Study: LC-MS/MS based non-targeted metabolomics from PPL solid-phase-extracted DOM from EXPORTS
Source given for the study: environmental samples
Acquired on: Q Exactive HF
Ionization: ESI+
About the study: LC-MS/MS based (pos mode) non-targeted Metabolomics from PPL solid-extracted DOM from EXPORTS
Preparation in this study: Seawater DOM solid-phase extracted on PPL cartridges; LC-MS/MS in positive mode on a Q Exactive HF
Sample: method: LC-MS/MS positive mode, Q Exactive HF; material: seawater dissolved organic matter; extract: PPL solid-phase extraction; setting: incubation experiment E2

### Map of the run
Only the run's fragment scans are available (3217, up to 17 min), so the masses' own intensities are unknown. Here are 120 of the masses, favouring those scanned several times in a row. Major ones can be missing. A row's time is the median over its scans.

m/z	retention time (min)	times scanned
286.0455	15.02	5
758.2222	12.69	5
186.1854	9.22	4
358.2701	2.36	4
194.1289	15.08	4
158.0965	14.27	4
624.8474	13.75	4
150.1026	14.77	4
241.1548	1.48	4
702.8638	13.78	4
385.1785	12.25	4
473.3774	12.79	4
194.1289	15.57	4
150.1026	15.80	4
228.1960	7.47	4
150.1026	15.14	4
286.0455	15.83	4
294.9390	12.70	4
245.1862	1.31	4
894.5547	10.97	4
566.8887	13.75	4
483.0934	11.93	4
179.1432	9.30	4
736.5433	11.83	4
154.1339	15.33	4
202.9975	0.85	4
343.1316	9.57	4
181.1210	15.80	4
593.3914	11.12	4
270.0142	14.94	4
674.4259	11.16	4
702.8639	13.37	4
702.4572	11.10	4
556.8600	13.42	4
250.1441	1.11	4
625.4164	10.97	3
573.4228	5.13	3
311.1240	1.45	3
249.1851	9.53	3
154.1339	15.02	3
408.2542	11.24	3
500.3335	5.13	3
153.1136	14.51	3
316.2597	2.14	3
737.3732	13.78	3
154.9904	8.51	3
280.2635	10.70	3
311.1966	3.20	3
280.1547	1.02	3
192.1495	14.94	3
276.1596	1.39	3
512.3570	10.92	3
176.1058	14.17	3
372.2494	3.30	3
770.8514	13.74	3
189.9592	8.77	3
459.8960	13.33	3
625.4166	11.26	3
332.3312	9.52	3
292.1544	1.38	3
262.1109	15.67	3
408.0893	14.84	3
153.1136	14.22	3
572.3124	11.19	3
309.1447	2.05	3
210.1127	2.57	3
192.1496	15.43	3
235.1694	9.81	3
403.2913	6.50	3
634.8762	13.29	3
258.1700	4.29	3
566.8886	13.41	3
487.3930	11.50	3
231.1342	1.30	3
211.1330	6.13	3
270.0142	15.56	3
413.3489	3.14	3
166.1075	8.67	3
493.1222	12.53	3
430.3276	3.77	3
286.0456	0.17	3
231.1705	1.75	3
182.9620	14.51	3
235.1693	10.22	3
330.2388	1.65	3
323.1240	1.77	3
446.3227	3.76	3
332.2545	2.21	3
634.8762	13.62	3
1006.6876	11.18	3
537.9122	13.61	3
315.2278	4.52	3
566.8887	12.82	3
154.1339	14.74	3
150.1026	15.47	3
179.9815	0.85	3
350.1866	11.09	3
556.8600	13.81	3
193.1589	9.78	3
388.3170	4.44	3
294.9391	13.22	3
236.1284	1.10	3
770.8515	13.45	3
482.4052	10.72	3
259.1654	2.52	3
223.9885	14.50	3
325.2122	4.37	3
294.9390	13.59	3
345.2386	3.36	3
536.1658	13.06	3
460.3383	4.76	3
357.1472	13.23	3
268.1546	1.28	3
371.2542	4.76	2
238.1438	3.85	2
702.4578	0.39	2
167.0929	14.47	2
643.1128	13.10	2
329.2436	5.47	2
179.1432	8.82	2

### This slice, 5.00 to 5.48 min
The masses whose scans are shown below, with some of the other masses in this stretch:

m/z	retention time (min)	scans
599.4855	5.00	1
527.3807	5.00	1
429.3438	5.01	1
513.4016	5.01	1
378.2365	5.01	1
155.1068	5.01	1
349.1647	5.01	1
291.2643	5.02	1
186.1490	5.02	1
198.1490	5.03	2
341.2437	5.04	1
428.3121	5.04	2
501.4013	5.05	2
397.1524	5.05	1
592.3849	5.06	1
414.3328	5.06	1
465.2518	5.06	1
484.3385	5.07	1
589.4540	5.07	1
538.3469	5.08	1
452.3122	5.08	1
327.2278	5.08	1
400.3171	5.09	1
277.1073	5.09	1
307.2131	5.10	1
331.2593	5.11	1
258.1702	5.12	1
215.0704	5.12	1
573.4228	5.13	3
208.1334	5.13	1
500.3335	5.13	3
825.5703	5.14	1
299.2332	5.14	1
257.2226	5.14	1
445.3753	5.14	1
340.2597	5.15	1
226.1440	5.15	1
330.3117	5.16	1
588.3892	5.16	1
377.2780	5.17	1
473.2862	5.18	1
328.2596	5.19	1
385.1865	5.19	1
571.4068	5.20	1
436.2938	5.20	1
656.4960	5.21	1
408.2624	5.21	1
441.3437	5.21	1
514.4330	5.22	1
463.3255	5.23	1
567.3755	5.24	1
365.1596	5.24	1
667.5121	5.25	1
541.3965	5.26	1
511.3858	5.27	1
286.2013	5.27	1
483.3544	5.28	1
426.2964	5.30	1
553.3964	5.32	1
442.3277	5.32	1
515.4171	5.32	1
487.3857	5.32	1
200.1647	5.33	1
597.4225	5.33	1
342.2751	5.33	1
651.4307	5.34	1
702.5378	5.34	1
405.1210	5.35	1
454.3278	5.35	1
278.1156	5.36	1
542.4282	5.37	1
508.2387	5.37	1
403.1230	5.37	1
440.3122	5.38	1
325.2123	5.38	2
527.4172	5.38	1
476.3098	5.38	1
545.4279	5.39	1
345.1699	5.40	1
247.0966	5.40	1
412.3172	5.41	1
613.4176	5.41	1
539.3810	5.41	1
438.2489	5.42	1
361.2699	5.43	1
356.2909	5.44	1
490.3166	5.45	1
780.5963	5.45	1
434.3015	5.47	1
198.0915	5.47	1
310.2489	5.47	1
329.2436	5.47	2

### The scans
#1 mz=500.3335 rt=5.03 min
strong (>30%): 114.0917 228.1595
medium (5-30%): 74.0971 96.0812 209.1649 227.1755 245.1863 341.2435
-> C25H46N3O7+; most likely C25H45N3O7 as [M+H]+. No structure assigned. Confidence 0.99. Class: Fatty Acyls.
Annotated peaks:
341.2435 = C18H33N2O4+
245.1863 = C12H25N2O3+
228.1595 = C12H22NO3+
227.1755 = C12H23N2O2+
209.1649 = C12H21N2O+
114.0917 = C6H12NO+
96.0812 = C6H10N+
74.0971 = C4H12N+
Structure candidates for C25H45N3O7 [M+H]+, most likely first:
COC(=O)CCCCC(=O)NCCCCCC(=O)NCCCCCC(=O)NCCCCCC(=O)O (in silico): 0.13
something else: 0.87

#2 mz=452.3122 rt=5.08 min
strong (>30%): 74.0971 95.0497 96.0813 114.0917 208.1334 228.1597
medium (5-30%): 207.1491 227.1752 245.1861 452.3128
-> The ion is C24H42N3O5+. Confidence 0.97.
Annotated peaks:
452.3128 = C24H42N3O5+ precursor
245.1861 = C12H25N2O3+
228.1597 = C12H22NO3+
227.1752 = C12H23N2O2+
208.1334 = C12H18NO2+
207.1491 = C12H19N2O+
114.0917 = C6H12NO+
96.0813 = C6H10N+
95.0497 = C6H7O+
74.0971 = C4H12N+

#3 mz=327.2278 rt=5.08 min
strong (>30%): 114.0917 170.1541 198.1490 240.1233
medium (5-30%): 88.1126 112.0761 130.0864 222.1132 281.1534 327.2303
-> Best ion formula, uncertain: C17H31N2O4+. Confidence 0.84.
Annotated peaks:
327.2303 = C17H31N2O4+ precursor
240.1233 = C12H18NO4+ (loss of C5H13N)
198.1490 = C11H20NO2+
170.1541 = C10H20NO+
130.0864 = C6H12NO2+
114.0917 = C6H12NO+
112.0761 = C6H10NO+
88.1126 = C5H14N+

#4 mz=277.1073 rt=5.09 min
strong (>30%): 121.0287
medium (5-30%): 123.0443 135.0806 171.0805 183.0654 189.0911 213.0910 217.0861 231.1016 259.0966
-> C15H17O5+; most likely C15H16O5 as [M+H]+. No structure assigned. Confidence 0.91.
Annotated peaks:
259.0966 = C15H15O4+ (loss of H2O)
231.1016 = C14H15O3+ (loss of CH2O2)
217.0861 = C13H13O3+ (loss of C2H4O2)
213.0910 = C14H13O2+ (loss of CH2O2 + H2O)
189.0911 = C12H13O2+ (loss of C3H4O3)
183.0654 = C9H11O4+ (loss of C6H6O)
171.0805 = C12H11O+
135.0806 = C9H11O+
123.0443 = C7H7O2+
121.0287 = C7H5O2+

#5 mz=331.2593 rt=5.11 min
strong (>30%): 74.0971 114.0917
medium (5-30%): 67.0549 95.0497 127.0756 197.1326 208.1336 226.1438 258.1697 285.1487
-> Best ion formula, uncertain: C17H35N2O4+. Confidence 0.52.
Annotated peaks:
127.0756 = C7H11O2+
114.0917 = C6H12NO+
95.0497 = C6H7O+
74.0971 = C4H12N+
67.0549 = C5H7+

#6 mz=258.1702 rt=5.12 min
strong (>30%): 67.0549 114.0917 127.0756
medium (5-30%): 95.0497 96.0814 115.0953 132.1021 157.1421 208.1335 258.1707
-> The ion is C13H24NO4+. Confidence 1.00. Class: Fatty Acyls.
Annotated peaks:
258.1707 = C13H24NO4+ precursor
208.1335 = C12H18NO2+
132.1021 = C6H14NO2+
127.0756 = C7H11O2+
114.0917 = C6H12NO+
96.0814 = C6H10N+
95.0497 = C6H7O+
67.0549 = C5H7+

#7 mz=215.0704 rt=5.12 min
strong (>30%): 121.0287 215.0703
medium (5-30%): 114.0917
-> C13H11O3+; most likely C13H10O3 as [M+H]+. No structure assigned. Confidence 0.94.
Annotated peaks:
215.0703 = C13H11O3+ precursor
121.0287 = C7H5O2+ (loss of C6H6O)
Structure candidates for C13H10O3 [M+H]+, most likely first:
Phenyl salicylate, O=C(Oc1ccccc1)c1ccccc1O: 0.15
4,4'-Dihydroxybenzophenone, O=C(c1ccc(O)cc1)c1ccc(O)cc1: 0.05
something else: 0.80

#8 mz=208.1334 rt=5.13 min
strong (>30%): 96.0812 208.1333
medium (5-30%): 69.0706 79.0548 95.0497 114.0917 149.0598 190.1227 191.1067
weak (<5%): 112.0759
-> The ion is C12H18NO2+. Confidence 0.99.
Annotated peaks:
208.1333 = C12H18NO2+ precursor
191.1067 = C12H15O2+ (loss of NH3)
190.1227 = C12H16NO+ (loss of H2O)
149.0598 = C9H9O2+ (loss of C3H9N)
114.0917 = C6H12NO+ (loss of C6H6O)
112.0759 = C6H10NO+ (loss of C6H8O)
96.0812 = C6H10N+
95.0497 = C6H7O+
79.0548 = C6H7+
69.0706 = C5H9+

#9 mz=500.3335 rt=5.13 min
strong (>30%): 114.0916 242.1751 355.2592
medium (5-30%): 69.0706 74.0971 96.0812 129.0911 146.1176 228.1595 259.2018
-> C25H46N3O7+; most likely C25H45N3O7 as [M+H]+. No structure assigned. Confidence 1.00. Class: Fatty Acyls.
Annotated peaks:
355.2592 = C19H35N2O4+
259.2018 = C13H27N2O3+
242.1751 = C13H24NO3+
228.1595 = C12H22NO3+
146.1176 = C7H16NO2+
129.0911 = C7H13O2+
114.0916 = C6H12NO+
96.0812 = C6H10N+
74.0971 = C4H12N+
69.0706 = C5H9+

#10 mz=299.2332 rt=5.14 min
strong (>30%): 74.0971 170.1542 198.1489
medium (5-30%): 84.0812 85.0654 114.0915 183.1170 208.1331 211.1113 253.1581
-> Best ion formula, uncertain: C16H31N2O3+. A better scan would help confirm this. Confidence 0.89.
Annotated peaks:
198.1489 = C11H20NO2+
170.1542 = C10H20NO+
114.0915 = C6H12NO+
85.0654 = C5H9O+
84.0812 = C5H10N+
74.0971 = C4H12N+

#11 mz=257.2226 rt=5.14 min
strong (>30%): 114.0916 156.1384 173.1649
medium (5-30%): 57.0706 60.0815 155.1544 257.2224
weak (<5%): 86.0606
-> The ion is C14H29N2O2+. Confidence 0.99.
Annotated peaks:
257.2224 = C14H29N2O2+ precursor
173.1649 = C9H21N2O+ (loss of C5H8O)
156.1384 = C9H18NO+
155.1544 = C9H19N2+
114.0916 = C6H12NO+
86.0606 = C4H8NO+
60.0815 = C3H10N+
57.0706 = C4H9+

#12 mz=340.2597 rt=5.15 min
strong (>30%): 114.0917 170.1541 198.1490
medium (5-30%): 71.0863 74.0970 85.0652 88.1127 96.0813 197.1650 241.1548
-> Best ion formula, uncertain: C18H34N3O3+. Confidence 0.78.
Annotated peaks:
241.1548 = C12H21N2O3+ (loss of C6H13N)
198.1490 = C11H20NO2+
197.1650 = C11H21N2O+
170.1541 = C10H20NO+
114.0917 = C6H12NO+
96.0813 = C6H10N+
88.1127 = C5H14N+
85.0652 = C5H9O+
74.0970 = C4H12N+
71.0863 = C5H11+

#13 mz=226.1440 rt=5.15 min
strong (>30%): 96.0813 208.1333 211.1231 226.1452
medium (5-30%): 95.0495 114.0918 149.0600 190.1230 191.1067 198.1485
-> The ion is C12H20NO3+. Confidence 1.00.
Annotated peaks:
226.1452 = C12H20NO3+ precursor
208.1333 = C12H18NO2+ (loss of H2O)
198.1485 = C11H20NO2+ (loss of CO)
191.1067 = C12H15O2+ (loss of H2O + NH3)
190.1230 = C12H16NO+ (loss of 2 H2O)
149.0600 = C9H9O2+
114.0918 = C6H12NO+
96.0813 = C6H10N+
95.0495 = C6H7O+

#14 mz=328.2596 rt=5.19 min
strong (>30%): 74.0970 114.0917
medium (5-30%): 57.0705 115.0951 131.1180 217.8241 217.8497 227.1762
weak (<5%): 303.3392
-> The ion is C17H34N3O3+. This ion alone may not settle the call. Confidence 0.94.
Annotated peaks:
227.1762 = C12H23N2O2+
131.1180 = C6H15N2O+
114.0917 = C6H12NO+
74.0970 = C4H12N+
57.0705 = C4H9+

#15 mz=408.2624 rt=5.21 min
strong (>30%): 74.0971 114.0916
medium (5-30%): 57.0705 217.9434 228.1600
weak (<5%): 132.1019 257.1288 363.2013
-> Low-mass fragments fit 114.0916 C6H12NO+, 74.0971 C4H12N+, 57.0705 C4H9+.

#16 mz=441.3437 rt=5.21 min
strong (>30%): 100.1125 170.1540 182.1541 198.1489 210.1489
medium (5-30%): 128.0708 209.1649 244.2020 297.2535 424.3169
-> The ion is C23H45N4O4+. Confidence 0.99.
Annotated peaks:
424.3169 = C23H42N3O4+ (loss of NH3)
244.2020 = C12H26N3O2+
210.1489 = C12H20NO2+
209.1649 = C12H21N2O+
198.1489 = C11H20NO2+
182.1541 = C11H20NO+
170.1540 = C10H20NO+
128.0708 = C6H10NO2+
100.1125 = C6H14N+

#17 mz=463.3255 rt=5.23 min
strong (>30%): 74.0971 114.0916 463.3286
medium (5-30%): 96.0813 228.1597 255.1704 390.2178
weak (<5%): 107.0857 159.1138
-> C23H44N4NaO4+; most likely C23H44N4O4 as [M+Na]+. No structure assigned. This ion alone may not settle the call. Confidence 0.92.
Annotated peaks:
463.3286 = C23H44N4NaO4+ precursor
255.1704 = C13H23N2O3+
228.1597 = C12H22NO3+
159.1138 = C7H15N2O2+
114.0916 = C6H12NO+
107.0857 = C8H11+
96.0813 = C6H10N+
74.0971 = C4H12N+

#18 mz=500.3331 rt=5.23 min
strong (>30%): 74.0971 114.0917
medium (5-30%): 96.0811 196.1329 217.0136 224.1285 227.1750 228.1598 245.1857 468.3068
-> C25H46N3O7+; most likely C25H45N3O7 as [M+H]+. No structure assigned. Confidence 0.94. Class: Fatty Acyls.
Annotated peaks:
468.3068 = C24H42N3O6+ (loss of CH4O)
245.1857 = C12H25N2O3+
228.1598 = C12H22NO3+
224.1285 = C12H18NO3+
196.1329 = C11H18NO2+
114.0917 = C6H12NO+
96.0811 = C6H10N+
74.0971 = C4H12N+

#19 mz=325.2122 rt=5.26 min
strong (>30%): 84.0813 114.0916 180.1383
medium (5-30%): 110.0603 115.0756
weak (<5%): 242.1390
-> The ion is C17H29N2O4+. Confidence 1.00. Class: Fatty Acyls.
Annotated peaks:
242.1390 = C12H20NO4+ (loss of C5H9N)
180.1383 = C11H18NO+
115.0756 = C6H11O2+
114.0916 = C6H12NO+
110.0603 = C6H8NO+
84.0813 = C5H10N+

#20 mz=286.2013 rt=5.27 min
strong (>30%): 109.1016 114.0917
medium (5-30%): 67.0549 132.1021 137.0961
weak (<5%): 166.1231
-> The ion is C15H28NO4+. Confidence 1.00.
Annotated peaks:
166.1231 = C10H16NO+
137.0961 = C9H13O+
132.1021 = C6H14NO2+
114.0917 = C6H12NO+
109.1016 = C8H13+
67.0549 = C5H7+

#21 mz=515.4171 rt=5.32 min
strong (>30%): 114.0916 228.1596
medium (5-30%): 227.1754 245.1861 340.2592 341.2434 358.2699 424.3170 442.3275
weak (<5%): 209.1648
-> Low-mass fragments fit 114.0916 C6H12NO+. Ranked ion formulas (unconfirmed): C27H55N4O5+, score 0.09.

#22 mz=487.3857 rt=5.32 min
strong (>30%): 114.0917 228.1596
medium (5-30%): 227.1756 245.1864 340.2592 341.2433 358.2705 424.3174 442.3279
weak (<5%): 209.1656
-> Mass differences fit C2H7N to 442.3279. Low-mass fragments fit 114.0917 C6H12NO+. Ranked ion formulas (unconfirmed): C25H51N4O5+, score 0.13.

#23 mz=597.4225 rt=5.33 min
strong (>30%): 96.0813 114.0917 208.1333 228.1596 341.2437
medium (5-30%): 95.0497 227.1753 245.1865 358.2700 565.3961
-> Best ion formula, uncertain: C31H57N4O7+. Confidence 0.52.
Annotated peaks:
565.3961 = C30H53N4O6+ (loss of CH4O)
358.2700 = C18H36N3O4+
341.2437 = C18H33N2O4+
245.1865 = C12H25N2O3+
228.1596 = C12H22NO3+
227.1753 = C12H23N2O2+
208.1333 = C12H18NO2+
114.0917 = C6H12NO+
96.0813 = C6H10N+
95.0497 = C6H7O+

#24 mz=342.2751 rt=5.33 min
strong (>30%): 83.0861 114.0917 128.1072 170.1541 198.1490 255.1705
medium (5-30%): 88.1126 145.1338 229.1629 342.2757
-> C18H36N3O3+; most likely C18H35N3O3 as [M+H]+. No structure assigned. Confidence 0.89.
Annotated peaks:
342.2757 = C18H36N3O3+ precursor
255.1705 = C13H23N2O3+ (loss of C5H13N)
198.1490 = C11H20NO2+
170.1541 = C10H20NO+
145.1338 = C7H17N2O+
128.1072 = C7H14NO+
114.0917 = C6H12NO+
88.1126 = C5H14N+
83.0861 = C6H11+

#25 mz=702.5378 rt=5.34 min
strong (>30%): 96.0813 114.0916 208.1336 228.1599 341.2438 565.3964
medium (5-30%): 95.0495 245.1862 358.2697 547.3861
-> Low-mass fragments fit 114.0916 C6H12NO+, 96.0813 C6H10N+, 95.0495 C6H7O+.

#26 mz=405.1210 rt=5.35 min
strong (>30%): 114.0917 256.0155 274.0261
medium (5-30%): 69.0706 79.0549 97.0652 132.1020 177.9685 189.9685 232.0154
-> Low-mass fragments fit 132.1020 C6H14NO2+, 114.0917 C6H12NO+, 97.0652 C6H9O+, 79.0549 C6H7+.

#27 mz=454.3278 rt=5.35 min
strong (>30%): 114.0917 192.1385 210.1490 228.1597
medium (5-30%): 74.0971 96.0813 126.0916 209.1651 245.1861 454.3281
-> The ion is C24H44N3O5+. Confidence 0.97.
Annotated peaks:
454.3281 = C24H44N3O5+ precursor
245.1861 = C12H25N2O3+
228.1597 = C12H22NO3+
210.1490 = C12H20NO2+
209.1651 = C12H21N2O+
192.1385 = C12H18NO+
126.0916 = C7H12NO+
114.0917 = C6H12NO+
96.0813 = C6H10N+
74.0971 = C4H12N+

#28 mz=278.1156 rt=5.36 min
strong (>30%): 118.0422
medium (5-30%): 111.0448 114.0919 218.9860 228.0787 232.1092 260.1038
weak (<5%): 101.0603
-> Best ion formula, uncertain: C13H21KNO3+. This ion alone may not settle the call. Confidence 0.60.
Annotated peaks:
228.0787 = C12H15KNO+
118.0422 = C8H6O+•
114.0919 = C6H12NO+
111.0448 = C6H7O2+
101.0603 = C5H9O2+

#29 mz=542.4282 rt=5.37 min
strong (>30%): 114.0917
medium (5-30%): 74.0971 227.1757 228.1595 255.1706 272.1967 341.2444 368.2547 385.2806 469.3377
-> Low-mass fragments fit 114.0917 C6H12NO+, 74.0971 C4H12N+.

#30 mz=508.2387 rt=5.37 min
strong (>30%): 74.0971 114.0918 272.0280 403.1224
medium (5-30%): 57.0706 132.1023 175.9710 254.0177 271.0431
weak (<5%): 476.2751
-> Low-mass fragments fit 132.1023 C6H14NO2+, 114.0918 C6H12NO+, 74.0971 C4H12N+.

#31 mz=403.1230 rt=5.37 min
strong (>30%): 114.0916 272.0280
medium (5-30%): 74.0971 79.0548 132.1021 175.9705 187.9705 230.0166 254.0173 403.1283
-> Low-mass fragments fit 132.1021 C6H14NO2+, 114.0916 C6H12NO+, 79.0548 C6H7+, 74.0971 C4H12N+.

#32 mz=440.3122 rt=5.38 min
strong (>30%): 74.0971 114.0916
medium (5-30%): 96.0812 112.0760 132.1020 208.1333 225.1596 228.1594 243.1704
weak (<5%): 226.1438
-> Best ion formula, uncertain: C23H42N3O5+. Confidence 0.75.
Annotated peaks:
243.1704 = C12H23N2O3+
228.1594 = C12H22NO3+
226.1438 = C12H20NO3+
225.1596 = C12H21N2O2+
208.1333 = C12H18NO2+
132.1020 = C6H14NO2+
114.0916 = C6H12NO+
112.0760 = C6H10NO+
96.0812 = C6H10N+
74.0971 = C4H12N+

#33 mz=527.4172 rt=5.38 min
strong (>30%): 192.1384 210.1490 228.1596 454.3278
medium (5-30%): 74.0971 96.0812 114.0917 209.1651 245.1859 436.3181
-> Low-mass fragments fit 114.0917 C6H12NO+, 96.0812 C6H10N+, 74.0971 C4H12N+. Ranked ion formulas (unconfirmed): C28H55N4O5+, score 0.18.

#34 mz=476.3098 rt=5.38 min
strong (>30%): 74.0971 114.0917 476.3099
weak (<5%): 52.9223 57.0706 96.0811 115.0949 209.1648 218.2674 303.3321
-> C24H43N3NaO5+; most likely C24H43N3O5 as [M+Na]+. No structure assigned. This ion alone may not settle the call. Confidence 0.73.
Annotated peaks:
476.3099 = C24H43N3NaO5+ precursor
209.1648 = C12H21N2O+
114.0917 = C6H12NO+
96.0811 = C6H10N+
74.0971 = C4H12N+
57.0706 = C4H9+

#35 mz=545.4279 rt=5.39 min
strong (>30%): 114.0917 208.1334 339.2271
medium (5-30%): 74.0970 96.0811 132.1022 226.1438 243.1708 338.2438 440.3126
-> Low-mass fragments fit 132.1022 C6H14NO2+, 114.0917 C6H12NO+, 96.0811 C6H10N+, 74.0970 C4H12N+.

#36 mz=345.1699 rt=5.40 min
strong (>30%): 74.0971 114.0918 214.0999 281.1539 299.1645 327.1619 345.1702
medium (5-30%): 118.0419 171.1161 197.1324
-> The ion is C20H25O5+. Confidence 1.00.
Annotated peaks:
345.1702 = C20H25O5+ precursor
299.1645 = C19H23O3+ (loss of CH2O2)
281.1539 = C19H21O2+ (loss of CH2O2 + H2O)
214.0999 = C14H14O2+•
197.1324 = C15H17+
118.0419 = C8H6O+•

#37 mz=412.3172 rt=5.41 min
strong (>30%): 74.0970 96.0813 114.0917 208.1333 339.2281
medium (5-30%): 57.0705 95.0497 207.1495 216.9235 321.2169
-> Ranked ion formulas (unconfirmed): C22H42N3O4+, score 0.59. If right, neutral C22H41N3O4, [M+H]+. Under C22H42N3O4+: assigned product ions: 339.2281 C18H31N2O4+, 208.1333 C12H18NO2+, 207.1495 C12H19N2O+, 114.0917 C6H12NO+, 96.0813 C6H10N+, 95.0497 C6H7O+, 74.0970 C4H12N+, 57.0705 C4H9+.

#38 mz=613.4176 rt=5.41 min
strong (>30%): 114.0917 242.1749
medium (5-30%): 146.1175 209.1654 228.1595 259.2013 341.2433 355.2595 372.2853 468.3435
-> C31H57N4O8+; most likely C31H56N4O8 as [M+H]+. No structure assigned. Confidence 0.97. Class: Fatty Acyls.
Annotated peaks:
468.3435 = C25H46N3O5+
355.2595 = C19H35N2O4+
228.1595 = C12H22NO3+
209.1654 = C12H21N2O+
146.1175 = C7H16NO2+
114.0917 = C6H12NO+

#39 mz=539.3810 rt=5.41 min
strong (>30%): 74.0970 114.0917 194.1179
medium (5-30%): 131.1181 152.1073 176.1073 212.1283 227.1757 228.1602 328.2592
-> Low-mass fragments fit 152.1073 C9H14NO+, 131.1181 C6H15N2O+, 114.0917 C6H12NO+, 74.0970 C4H12N+.

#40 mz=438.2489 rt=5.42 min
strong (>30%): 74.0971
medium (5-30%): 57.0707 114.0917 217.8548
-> Low-mass fragments fit 114.0917 C6H12NO+, 74.0971 C4H12N+. Ranked ion formulas (unconfirmed): C23H36NO7+, score 0.72.

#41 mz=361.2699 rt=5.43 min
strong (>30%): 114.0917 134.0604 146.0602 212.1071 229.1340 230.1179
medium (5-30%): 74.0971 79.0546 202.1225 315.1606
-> Low-mass fragments fit 146.0602 C9H8NO+, 114.0917 C6H12NO+, 79.0546 C6H7+, 74.0971 C4H12N+.

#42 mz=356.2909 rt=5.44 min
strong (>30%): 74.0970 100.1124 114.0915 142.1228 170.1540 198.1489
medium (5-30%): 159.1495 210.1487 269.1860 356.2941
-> C19H38N3O3+; most likely C19H37N3O3 as [M+H]+. No structure assigned. Confidence 0.97.
Annotated peaks:
356.2941 = C19H38N3O3+ precursor
269.1860 = C14H25N2O3+ (loss of C5H13N)
210.1487 = C12H20NO2+
198.1489 = C11H20NO2+
170.1540 = C10H20NO+
159.1495 = C8H19N2O+
142.1228 = C8H16NO+
114.0915 = C6H12NO+
100.1124 = C6H14N+
74.0970 = C4H12N+

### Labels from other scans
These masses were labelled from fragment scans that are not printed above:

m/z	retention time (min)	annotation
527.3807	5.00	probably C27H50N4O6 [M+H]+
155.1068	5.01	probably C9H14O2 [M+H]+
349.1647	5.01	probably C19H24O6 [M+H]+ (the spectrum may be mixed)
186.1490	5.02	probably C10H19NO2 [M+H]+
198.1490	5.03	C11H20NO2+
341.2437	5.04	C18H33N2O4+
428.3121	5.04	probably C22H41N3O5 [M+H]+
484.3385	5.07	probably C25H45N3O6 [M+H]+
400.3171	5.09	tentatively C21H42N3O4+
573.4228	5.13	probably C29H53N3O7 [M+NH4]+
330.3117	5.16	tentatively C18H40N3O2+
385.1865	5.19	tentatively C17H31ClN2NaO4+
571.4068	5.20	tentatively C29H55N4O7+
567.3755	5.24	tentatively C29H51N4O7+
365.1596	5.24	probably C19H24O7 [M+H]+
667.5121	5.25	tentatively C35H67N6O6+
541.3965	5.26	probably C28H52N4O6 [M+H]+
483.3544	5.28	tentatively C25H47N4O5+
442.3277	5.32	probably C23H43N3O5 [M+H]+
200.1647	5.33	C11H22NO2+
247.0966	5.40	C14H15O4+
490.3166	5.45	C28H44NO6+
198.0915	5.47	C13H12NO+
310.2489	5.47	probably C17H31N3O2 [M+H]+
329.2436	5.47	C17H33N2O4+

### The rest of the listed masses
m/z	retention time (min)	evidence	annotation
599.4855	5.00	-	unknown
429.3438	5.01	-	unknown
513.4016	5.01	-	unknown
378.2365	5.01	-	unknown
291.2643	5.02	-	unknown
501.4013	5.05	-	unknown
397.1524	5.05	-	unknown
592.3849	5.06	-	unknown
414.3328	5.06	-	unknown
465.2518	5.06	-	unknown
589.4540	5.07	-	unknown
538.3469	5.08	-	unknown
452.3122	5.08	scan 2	C24H42N3O5+
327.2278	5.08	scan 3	tentatively C17H31N2O4+
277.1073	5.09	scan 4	probably C15H16O5 [M+H]+
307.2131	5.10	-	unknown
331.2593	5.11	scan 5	tentatively C17H35N2O4+
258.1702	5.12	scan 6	C13H24NO4+
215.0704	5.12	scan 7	probably C13H10O3 [M+H]+
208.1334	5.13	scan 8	C12H18NO2+
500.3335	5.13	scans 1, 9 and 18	probably C25H45N3O7 [M+H]+
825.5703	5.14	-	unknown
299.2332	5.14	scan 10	tentatively C16H31N2O3+
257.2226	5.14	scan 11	C14H29N2O2+
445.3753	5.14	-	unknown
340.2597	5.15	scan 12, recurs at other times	tentatively C18H34N3O3+ (perhaps background, or a peak's tail)
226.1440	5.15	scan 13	C12H20NO3+
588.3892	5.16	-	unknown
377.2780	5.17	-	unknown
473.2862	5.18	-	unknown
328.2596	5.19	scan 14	probably C17H34N3O3+
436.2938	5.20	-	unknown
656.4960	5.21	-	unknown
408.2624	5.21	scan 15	unknown
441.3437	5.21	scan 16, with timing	probably [M+H]+ of the molecule that gives 463.3255 (C23H44N4O4)
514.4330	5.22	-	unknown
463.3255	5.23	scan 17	probably C23H44N4O4 [M+Na]+
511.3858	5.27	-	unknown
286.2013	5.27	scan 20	C15H28NO4+
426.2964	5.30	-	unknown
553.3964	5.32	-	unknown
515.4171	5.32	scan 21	unknown
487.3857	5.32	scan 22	unknown
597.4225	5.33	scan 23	tentatively C31H57N4O7+
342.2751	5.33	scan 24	probably C18H35N3O3 [M+H]+
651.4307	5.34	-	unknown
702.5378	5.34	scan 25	unknown
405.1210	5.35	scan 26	unknown
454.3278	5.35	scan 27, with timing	probably [M+H]+ of the molecule that gives 476.3098 (C24H43N3O5)
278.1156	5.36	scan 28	tentatively C13H21KNO3+
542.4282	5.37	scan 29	unknown
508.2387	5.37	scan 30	unknown
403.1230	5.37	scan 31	unknown
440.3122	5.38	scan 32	tentatively C23H42N3O5+
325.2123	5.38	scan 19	C17H29N2O4+
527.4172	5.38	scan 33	unknown
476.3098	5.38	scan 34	probably C24H43N3O5 [M+Na]+
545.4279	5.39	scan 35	unknown
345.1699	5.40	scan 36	C20H25O5+
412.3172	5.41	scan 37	unknown
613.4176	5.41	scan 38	probably C31H56N4O8 [M+H]+
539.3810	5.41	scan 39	unknown
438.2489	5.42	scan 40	unknown
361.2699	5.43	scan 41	unknown
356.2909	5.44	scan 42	probably C19H37N3O3 [M+H]+
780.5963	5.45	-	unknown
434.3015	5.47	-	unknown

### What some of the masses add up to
- At 5.23 min, 2 masses probably come from one molecule, C23H44N4O4: 463.3255 [M+Na]+ and 441.3437 [M+H]+.
- At 5.38 min, 2 masses probably come from one molecule, C24H43N3O5: 476.3098 [M+Na]+ and 454.3278 [M+H]+.